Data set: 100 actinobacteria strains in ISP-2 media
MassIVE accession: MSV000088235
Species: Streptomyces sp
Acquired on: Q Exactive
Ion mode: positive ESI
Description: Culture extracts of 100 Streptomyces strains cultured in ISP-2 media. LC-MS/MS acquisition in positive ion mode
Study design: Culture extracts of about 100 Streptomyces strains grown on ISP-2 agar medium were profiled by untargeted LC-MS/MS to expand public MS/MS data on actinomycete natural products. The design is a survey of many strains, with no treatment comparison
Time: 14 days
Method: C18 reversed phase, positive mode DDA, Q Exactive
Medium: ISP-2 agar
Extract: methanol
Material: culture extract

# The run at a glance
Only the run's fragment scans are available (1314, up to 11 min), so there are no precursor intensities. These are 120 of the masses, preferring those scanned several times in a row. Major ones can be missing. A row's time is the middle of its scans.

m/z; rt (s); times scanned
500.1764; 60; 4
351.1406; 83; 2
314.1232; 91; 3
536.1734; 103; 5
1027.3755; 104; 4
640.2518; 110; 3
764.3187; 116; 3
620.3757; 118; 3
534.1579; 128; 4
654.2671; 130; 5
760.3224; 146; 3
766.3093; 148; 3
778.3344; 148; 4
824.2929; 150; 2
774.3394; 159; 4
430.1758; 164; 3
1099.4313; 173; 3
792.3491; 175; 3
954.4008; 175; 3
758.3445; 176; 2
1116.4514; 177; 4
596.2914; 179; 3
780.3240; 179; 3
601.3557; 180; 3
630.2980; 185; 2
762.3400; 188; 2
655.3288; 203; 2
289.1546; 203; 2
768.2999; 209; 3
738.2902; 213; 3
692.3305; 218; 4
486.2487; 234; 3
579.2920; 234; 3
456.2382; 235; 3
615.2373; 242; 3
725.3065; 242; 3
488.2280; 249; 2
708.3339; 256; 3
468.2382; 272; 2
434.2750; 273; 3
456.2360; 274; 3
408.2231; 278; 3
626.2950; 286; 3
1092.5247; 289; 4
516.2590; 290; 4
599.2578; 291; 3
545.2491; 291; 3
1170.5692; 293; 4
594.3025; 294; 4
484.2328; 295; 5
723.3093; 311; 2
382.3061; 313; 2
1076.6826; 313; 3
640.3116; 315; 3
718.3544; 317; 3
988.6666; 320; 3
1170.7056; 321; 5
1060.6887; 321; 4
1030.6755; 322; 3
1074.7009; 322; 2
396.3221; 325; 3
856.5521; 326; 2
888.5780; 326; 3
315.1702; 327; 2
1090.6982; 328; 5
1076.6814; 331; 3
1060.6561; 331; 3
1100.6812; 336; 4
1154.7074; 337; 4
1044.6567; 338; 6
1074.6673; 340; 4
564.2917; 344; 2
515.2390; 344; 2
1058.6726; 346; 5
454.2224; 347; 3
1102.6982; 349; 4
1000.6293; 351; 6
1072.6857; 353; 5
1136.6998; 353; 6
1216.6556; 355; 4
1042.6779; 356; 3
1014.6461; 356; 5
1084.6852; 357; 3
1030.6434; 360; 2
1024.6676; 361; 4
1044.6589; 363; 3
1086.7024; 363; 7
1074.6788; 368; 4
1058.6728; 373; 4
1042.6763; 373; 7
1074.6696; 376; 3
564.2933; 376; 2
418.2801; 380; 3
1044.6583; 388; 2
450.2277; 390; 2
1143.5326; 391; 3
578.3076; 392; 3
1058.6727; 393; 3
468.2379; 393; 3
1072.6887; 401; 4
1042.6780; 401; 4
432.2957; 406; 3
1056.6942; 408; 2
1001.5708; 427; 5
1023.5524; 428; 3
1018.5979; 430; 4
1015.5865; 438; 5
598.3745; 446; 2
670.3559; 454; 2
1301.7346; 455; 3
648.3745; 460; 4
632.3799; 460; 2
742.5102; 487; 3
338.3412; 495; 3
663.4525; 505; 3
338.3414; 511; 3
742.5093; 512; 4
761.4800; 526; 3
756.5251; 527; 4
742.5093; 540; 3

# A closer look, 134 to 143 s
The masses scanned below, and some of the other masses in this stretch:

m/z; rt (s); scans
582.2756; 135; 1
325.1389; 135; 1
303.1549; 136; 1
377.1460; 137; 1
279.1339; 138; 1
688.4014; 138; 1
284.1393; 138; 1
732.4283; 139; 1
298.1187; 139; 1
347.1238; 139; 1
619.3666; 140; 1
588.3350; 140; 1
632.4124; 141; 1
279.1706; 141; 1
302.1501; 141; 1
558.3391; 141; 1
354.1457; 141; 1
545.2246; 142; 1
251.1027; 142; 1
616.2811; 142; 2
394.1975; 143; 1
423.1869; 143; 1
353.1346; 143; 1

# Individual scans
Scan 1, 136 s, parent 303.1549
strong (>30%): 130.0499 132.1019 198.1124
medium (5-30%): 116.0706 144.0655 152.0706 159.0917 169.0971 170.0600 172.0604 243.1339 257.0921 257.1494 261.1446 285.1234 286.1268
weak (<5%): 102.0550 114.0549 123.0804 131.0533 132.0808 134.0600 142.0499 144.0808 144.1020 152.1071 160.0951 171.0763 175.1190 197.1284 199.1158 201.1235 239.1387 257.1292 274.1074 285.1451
C13H23N2O6+; most likely C13H22N2O6 as [M+H]+. No structure assigned. Class: Carboxylic acids and derivatives.
Annotated peaks: 285.1451 C13H21N2O5+ (loss of H2O) | 261.1446 C11H21N2O5+ (loss of C2H2O) | 257.1494 C12H21N2O4+ (loss of CH2O2) | 243.1339 C11H19N2O4+ (loss of C2H4O2) | 198.1124 C10H16NO3+ | 172.0604 C7H10NO4+ | 170.0600 C11H8NO+ | 169.0971 C8H13N2O2+ | 159.0917 C10H11N2+ | 152.1071 C9H14NO+ | 152.0706 C8H10NO2+ | 144.1020 C7H14NO2+ | 144.0808 C10H10N+ | 144.0655 C6H10NO3+ | 134.0600 C8H8NO+ | 132.1019 C6H14NO2+ | 132.0808 C9H10N+ | 130.0499 C5H8NO3+ | 116.0706 C5H10NO2+ | 114.0549 C5H8NO2+
Possible structures for C13H22N2O6 [M+H]+ (probability): CC(=O)NC(CCC(=O)NC(CC(C)C)C(=O)O)C(=O)O (in silico), p=9% | CCC(C)C(NC(=O)CCC(NC(C)=O)C(=O)O)C(=O)O (in silico), p=4% | not listed, p=87%

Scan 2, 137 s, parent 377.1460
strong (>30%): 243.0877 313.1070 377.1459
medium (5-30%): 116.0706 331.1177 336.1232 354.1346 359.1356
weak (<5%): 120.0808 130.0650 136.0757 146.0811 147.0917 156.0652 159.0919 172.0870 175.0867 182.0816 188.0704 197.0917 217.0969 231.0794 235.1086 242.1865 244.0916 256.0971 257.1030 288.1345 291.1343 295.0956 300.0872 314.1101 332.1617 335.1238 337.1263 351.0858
Ion formula probably C17H21N4O6+. A better scan would help confirm this.
Annotated peaks: 377.1459 C17H21N4O6+ (precursor) | 359.1356 C17H19N4O5+ (loss of H2O) | 335.1238 C16H19N2O6+ (loss of CH2N2) | 331.1177 C16H17N3O5+• | 313.1070 C16H15N3O4+• | 288.1345 C15H18N3O3+ (loss of C2H3NO3) | 243.0877 C12H11N4O2+ | 146.0811 C6H12NO3+ | 136.0757 C8H10NO+ | 120.0808 C8H10N+ | 116.0706 C5H10NO2+

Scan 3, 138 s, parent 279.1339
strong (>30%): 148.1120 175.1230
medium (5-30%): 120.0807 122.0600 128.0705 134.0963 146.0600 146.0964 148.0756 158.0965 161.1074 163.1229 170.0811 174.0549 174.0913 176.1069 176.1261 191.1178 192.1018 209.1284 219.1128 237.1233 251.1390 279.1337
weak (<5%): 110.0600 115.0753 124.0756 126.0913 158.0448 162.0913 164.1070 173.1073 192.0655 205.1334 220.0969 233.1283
C14H19N2O4+; most likely C14H18N2O4 as [M+H]+. No structure assigned.
Annotated peaks: 279.1337 C14H19N2O4+ (precursor) | 251.1390 C13H19N2O3+ (loss of CO) | 237.1233 C12H17N2O3+ (loss of C2H2O) | 233.1283 C13H17N2O2+ (loss of CH2O2) | 219.1128 C12H15N2O2+ (loss of C2H4O2) | 209.1284 C11H17N2O2+ (loss of C3H2O2) | 192.1018 C11H14NO2+ (loss of C3H5NO2) | 191.1178 C11H15N2O+ (loss of C3H4O3) | 176.1069 C11H14NO+ | 175.1230 C11H15N2+ | 174.0913 C11H12NO+ | 174.0549 C10H8NO2+ | 170.0811 C8H12NO3+ | 163.1229 C10H15N2+ | 162.0913 C10H12NO+ | 161.1074 C10H13N2+ | 158.0965 C11H12N+ | 158.0448 C6H8NO4+ | 148.1120 C10H14N+ | 148.0756 C9H10NO+ | 146.0964 C10H12N+ | 146.0600 C9H8NO+ | 134.0963 C9H12N+ | 128.0705 C6H10NO2+ | 122.0600 C7H8NO+ | 120.0807 C8H10N+

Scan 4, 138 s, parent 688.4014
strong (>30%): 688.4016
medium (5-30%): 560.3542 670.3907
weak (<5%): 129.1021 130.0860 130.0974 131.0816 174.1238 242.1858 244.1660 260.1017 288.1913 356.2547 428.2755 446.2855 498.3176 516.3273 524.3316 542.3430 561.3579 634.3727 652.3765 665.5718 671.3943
Ion formula probably C34H54N7O8+. This ion alone may not settle the call.
Annotated peaks: 688.4016 C34H54N7O8+ (precursor) | 670.3907 C34H52N7O7+ (loss of H2O) | 634.3727 C34H48N7O5+ (loss of 3 H2O) | 560.3542 C28H46N7O5+ | 288.1913 C13H26N3O4+ | 242.1858 C12H24N3O2+ | 174.1238 C7H16N3O2+ | 131.0816 C5H11N2O2+ | 130.0974 C5H12N3O+ | 130.0860 C6H12NO2+ | 129.1021 C6H13N2O+

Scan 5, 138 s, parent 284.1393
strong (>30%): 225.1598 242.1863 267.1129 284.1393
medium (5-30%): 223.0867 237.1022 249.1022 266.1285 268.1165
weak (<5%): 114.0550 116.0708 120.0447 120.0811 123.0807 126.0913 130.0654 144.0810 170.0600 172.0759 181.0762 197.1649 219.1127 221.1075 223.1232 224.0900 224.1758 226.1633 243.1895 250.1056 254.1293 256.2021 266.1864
Composition C16H18N3O2+; not identified further.
Annotated peaks: 284.1393 C16H18N3O2+ (precursor) | 267.1129 C16H15N2O2+ (loss of NH3) | 266.1285 C16H16N3O+ (loss of H2O) | 249.1022 C16H13N2O+ (loss of H2O + NH3) | 237.1022 C15H13N2O+ (loss of CH5NO) | 223.0867 C14H11N2O+ (loss of C2H7NO)

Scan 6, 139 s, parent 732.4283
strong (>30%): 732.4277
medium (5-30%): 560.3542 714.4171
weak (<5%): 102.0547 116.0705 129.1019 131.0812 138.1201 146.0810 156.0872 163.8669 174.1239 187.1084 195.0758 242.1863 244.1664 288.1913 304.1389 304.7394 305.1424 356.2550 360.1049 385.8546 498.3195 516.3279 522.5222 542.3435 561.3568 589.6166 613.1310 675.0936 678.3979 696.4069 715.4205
Neutral losses: H2O to 714.4171, 2 H2O to 696.4069. By mass alone: 146.0810 C6H12NO3+. Formula candidates: C35H62N3O13+ 0.16. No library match.

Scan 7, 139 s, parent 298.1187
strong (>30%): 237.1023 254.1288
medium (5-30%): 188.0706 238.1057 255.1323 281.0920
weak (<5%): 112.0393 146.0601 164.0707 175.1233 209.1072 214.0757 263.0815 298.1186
Composition C16H16N3O3+; not identified further.
Annotated peaks: 298.1186 C16H16N3O3+ (precursor) | 281.0920 C16H13N2O3+ (loss of NH3) | 254.1288 C15H16N3O+ (loss of CO2) | 237.1023 C15H13N2O+ (loss of CH3NO2) | 188.0706 C11H10NO2+

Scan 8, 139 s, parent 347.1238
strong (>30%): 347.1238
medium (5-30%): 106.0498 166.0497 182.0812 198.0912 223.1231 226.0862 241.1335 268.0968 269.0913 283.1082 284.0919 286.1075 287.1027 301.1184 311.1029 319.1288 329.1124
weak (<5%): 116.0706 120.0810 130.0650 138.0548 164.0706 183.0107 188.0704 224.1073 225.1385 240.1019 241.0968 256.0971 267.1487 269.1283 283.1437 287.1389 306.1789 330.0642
C17H19N2O6+; most likely C17H18N2O6 as [M+H]+. No structure assigned.
Annotated peaks: 347.1238 C17H19N2O6+ (precursor) | 329.1124 C17H17N2O5+ (loss of H2O) | 319.1288 C16H19N2O5+ (loss of CO) | 311.1029 C17H15N2O4+ (loss of 2 H2O) | 301.1184 C16H17N2O4+ (loss of CH2O2) | 287.1027 C15H15N2O4+ (loss of C2H4O2) | 286.1075 C16H16NO4+ (loss of CH3NO2) | 284.0919 C16H14NO4+ (loss of CH5NO2) | 283.1082 C16H15N2O3+ (loss of CH2O2 + H2O) | 269.1283 C16H17N2O2+ (loss of CH2O4) | 269.0913 C15H13N2O3+ (loss of C2H6O3) | 268.0968 C16H14NO3+ (loss of CH5NO3) | 256.0971 C15H14NO3+ (loss of C2H5NO3) | 241.1335 C15H17N2O+ | 241.0968 C14H13N2O2+ | 240.1019 C15H14NO2+ | 226.0862 C14H12NO2+ | 225.1385 C15H17N2+ | 224.1073 C15H14NO+ | 223.1231 C15H15N2+ | 198.0912 C13H12NO+ | 188.0704 C11H10NO2+ | 182.0812 C9H12NO3+ | 166.0497 C8H8NO3+ | 164.0706 C9H10NO2+ | 138.0548 C7H8NO2+ | 130.0650 C9H8N+ | 120.0810 C8H10N+ | 116.0706 C5H10NO2+ | 106.0498 C3H8NO3+
Possible structures for C17H18N2O6 [M+H]+ (probability): Miraxanthin V, O=C(O)C1=CC(=CC=NCCc2ccc(O)c(O)c2)CC(C(=O)O)N1, p=29% | O=Cc1cc(CCC(=O)O)c(Cc2[nH]c(C=O)cc2CCC(=O)O)[nH]1, p=23% | not listed, p=48%

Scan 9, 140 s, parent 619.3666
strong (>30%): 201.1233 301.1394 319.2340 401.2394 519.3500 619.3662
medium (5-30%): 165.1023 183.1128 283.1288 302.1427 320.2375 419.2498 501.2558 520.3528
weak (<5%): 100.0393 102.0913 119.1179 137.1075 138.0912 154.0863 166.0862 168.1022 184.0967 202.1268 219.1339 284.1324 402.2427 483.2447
Level 3: C27H50N6O10 | [M+H]+ | Desferrioxamine G1 or isomer | NCCCCCN(O)C(=O)CCC(=O)NCCCCCN(O)C(=O)CCC(=O)NCCCCCN(O)C(=O)CCC(=O)O.
Annotated peaks: 619.3662 C27H51N6O10+ (precursor) | 519.3500 C23H47N6O7+ | 319.2340 C14H31N4O4+ | 201.1233 C9H17N2O3+

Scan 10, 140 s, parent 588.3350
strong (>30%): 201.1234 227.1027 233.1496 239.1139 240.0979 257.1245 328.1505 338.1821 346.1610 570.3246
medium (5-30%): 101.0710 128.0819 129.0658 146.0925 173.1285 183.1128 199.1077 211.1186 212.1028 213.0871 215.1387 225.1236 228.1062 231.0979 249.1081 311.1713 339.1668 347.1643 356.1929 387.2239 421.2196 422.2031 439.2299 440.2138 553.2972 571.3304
Ion formula probably C25H46N7O9+.
Annotated peaks: 570.3246 C25H44N7O8+ (loss of H2O) | 553.2972 C25H41N6O8+ (loss of H2O + NH3) | 440.2138 C19H30N5O7+ | 439.2299 C19H31N6O6+ | 421.2196 C18H33N2O9+ | 387.2239 C17H31N4O6+ | 346.1610 C14H24N3O7+ | 328.1505 C14H22N3O6+ | 239.1139 C10H15N4O3+ | 225.1236 C11H17N2O3+ | 215.1387 C10H19N2O3+ | 213.0871 C9H13N2O4+ | 212.1028 C9H14N3O3+ | 201.1234 C9H17N2O3+ | 199.1077 C9H15N2O3+ | 183.1128 C9H15N2O2+ | 173.1285 C8H17N2O2+ | 146.0925 C5H12N3O2+ | 129.0658 C5H9N2O2+ | 128.0819 C5H10N3O+ | 101.0710 C4H9N2O+

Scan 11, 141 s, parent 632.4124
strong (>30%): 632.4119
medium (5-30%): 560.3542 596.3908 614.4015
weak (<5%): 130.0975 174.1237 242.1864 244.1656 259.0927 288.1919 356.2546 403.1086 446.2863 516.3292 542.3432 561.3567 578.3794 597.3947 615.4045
Ion formula probably C32H54N7O6+. This ion alone may not settle the call.
Annotated peaks: 632.4119 C32H54N7O6+ (precursor) | 614.4015 C32H52N7O5+ (loss of H2O) | 596.3908 C32H50N7O4+ (loss of 2 H2O) | 578.3794 C32H48N7O3+ (loss of 3 H2O) | 560.3542 C28H46N7O5+ (loss of C4H8O) | 542.3432 C28H44N7O4+ (loss of C4H10O2) | 446.2863 C22H36N7O3+ | 244.1656 C11H22N3O3+ | 242.1864 C12H24N3O2+ | 174.1237 C7H16N3O2+ | 130.0975 C5H12N3O+

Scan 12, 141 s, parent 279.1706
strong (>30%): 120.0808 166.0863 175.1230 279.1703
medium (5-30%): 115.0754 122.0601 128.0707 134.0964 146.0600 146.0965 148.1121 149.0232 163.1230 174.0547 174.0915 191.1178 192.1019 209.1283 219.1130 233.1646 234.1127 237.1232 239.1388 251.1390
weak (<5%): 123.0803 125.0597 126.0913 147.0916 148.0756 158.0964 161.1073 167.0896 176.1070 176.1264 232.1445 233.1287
C15H23N2O3+; most likely C15H22N2O3 as [M+H]+. No structure assigned. Class: Carboxylic acids and derivatives.
Annotated peaks: 279.1703 C15H23N2O3+ (precursor) | 251.1390 C13H19N2O3+ (loss of C2H4) | 239.1388 C12H19N2O3+ (loss of C3H4) | 237.1232 C12H17N2O3+ (loss of C3H6) | 234.1127 C13H16NO3+ (loss of C2H7N) | 233.1646 C14H21N2O+ (loss of CH2O2) | 219.1130 C12H15N2O2+ (loss of C3H8O) | 209.1283 C11H17N2O2+ (loss of C4H6O) | 192.1019 C11H14NO2+ (loss of C4H9NO) | 191.1178 C11H15N2O+ (loss of C4H8O2) | 176.1070 C11H14NO+ | 175.1230 C11H15N2+ | 174.0915 C11H12NO+ | 166.0863 C9H12NO2+ | 163.1230 C10H15N2+ | 158.0964 C11H12N+ | 149.0232 C8H5O3+ | 148.1121 C10H14N+ | 148.0756 C9H10NO+ | 146.0965 C10H12N+ | 146.0600 C9H8NO+ | 134.0964 C9H12N+ | 128.0707 C6H10NO2+ | 125.0597 C7H9O2+ | 123.0803 C8H11O+ | 122.0601 C7H8NO+ | 120.0808 C8H10N+ | 115.0754 C6H11O2+

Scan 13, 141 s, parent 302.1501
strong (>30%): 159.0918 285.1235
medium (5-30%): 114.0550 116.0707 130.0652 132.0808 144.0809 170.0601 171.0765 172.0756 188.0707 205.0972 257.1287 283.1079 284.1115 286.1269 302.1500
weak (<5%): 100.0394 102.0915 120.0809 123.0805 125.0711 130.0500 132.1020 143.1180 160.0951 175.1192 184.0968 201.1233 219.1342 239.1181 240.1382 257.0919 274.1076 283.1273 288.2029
Formula C16H19N3O3, ion [M+H]+. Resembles trp-pro (NC(Cc1c[nH]c2ccccc12)C(=O)N1CCCC1C(=O)O) but not peak for peak; possibly an isomer.
Annotated peaks: 302.1500 C16H20N3O3+ (precursor) | 285.1235 C16H17N2O3+ (loss of NH3) | 257.1287 C15H17N2O2+ (loss of CH3NO) | 170.0601 C11H8NO+ | 159.0918 C10H11N2+ | 144.0809 C10H10N+ | 132.0808 C9H10N+

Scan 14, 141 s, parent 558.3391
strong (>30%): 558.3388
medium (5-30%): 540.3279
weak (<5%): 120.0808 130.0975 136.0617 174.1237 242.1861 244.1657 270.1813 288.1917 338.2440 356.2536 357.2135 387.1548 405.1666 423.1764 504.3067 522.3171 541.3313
Neutral losses: H2O to 540.3279, 2 H2O to 522.3171. By mass alone: 120.0808 C8H10N+. No formula scored well. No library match.

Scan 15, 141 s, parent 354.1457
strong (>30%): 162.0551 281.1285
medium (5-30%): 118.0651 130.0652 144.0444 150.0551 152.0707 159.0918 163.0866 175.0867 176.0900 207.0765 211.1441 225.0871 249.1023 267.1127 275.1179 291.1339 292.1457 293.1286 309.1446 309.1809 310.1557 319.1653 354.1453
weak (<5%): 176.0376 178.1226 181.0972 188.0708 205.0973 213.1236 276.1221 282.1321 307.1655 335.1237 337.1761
C19H20N3O4+; most likely C19H19N3O4 as [M+H]+. No structure assigned.
Annotated peaks: 354.1453 C19H20N3O4+ (precursor) | 310.1557 C18H20N3O2+ (loss of CO2) | 293.1286 C18H17N2O2+ (loss of CH3NO2) | 292.1457 C18H18N3O+ (loss of CH2O3) | 281.1285 C17H17N2O2+ (loss of C2H3NO2) | 275.1179 C18H15N2O+ (loss of CH5NO3) | 267.1127 C16H15N2O2+ (loss of C3H5NO2) | 249.1023 C16H13N2O+ | 225.0871 C10H13N2O4+ | 207.0765 C10H11N2O3+ | 175.0867 C10H11N2O+ | 163.0866 C9H11N2O+ | 162.0551 C9H8NO2+ | 159.0918 C10H11N2+ | 152.0707 C8H10NO2+ | 150.0551 C8H8NO2+ | 144.0444 C9H6NO+ | 130.0652 C9H8N+ | 118.0651 C8H8N+
Possible structures for C19H19N3O4 [M+H]+ (probability): Cc1ncc(CO)c(C2NC(C(=O)O)Cc3c2[nH]c2ccccc32)c1O, p=40% | Cc1ncc(CO)c(C=NC(Cc2c[nH]c3ccccc23)C(=O)O)c1O, p=5% | O=C(O)C1=CC(=CC=NC(Cc2c[nH]c3ccccc23)C(=O)O)CCN1, p=4% | not listed, p=51%

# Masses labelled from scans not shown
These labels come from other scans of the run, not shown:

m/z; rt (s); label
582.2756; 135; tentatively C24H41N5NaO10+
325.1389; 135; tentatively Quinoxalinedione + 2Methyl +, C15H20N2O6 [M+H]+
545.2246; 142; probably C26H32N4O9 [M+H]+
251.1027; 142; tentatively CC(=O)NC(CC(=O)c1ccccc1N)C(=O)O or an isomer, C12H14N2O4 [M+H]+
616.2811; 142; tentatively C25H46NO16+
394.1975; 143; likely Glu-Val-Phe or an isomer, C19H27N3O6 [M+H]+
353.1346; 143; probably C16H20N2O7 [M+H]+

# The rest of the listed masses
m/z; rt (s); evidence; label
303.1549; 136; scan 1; probably C13H22N2O6 [M+H]+
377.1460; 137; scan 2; tentatively C17H21N4O6+
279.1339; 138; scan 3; probably C14H18N2O4 [M+H]+
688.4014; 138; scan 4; tentatively C34H54N7O8+
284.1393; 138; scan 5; C16H18N3O2+
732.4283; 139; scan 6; not assigned
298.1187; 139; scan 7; C16H16N3O3+
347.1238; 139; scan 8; probably C17H18N2O6 [M+H]+
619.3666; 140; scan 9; tentatively Desferrioxamine G1 or an isomer, C27H50N6O10 [M+H]+
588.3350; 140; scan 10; tentatively C25H46N7O9+
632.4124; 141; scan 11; tentatively C32H54N7O6+
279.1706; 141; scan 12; probably C15H22N2O3 [M+H]+
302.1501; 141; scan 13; tentatively trp-pro or an isomer, C16H19N3O3 [M+H]+
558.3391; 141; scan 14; not assigned
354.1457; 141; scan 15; probably C19H19N3O4 [M+H]+
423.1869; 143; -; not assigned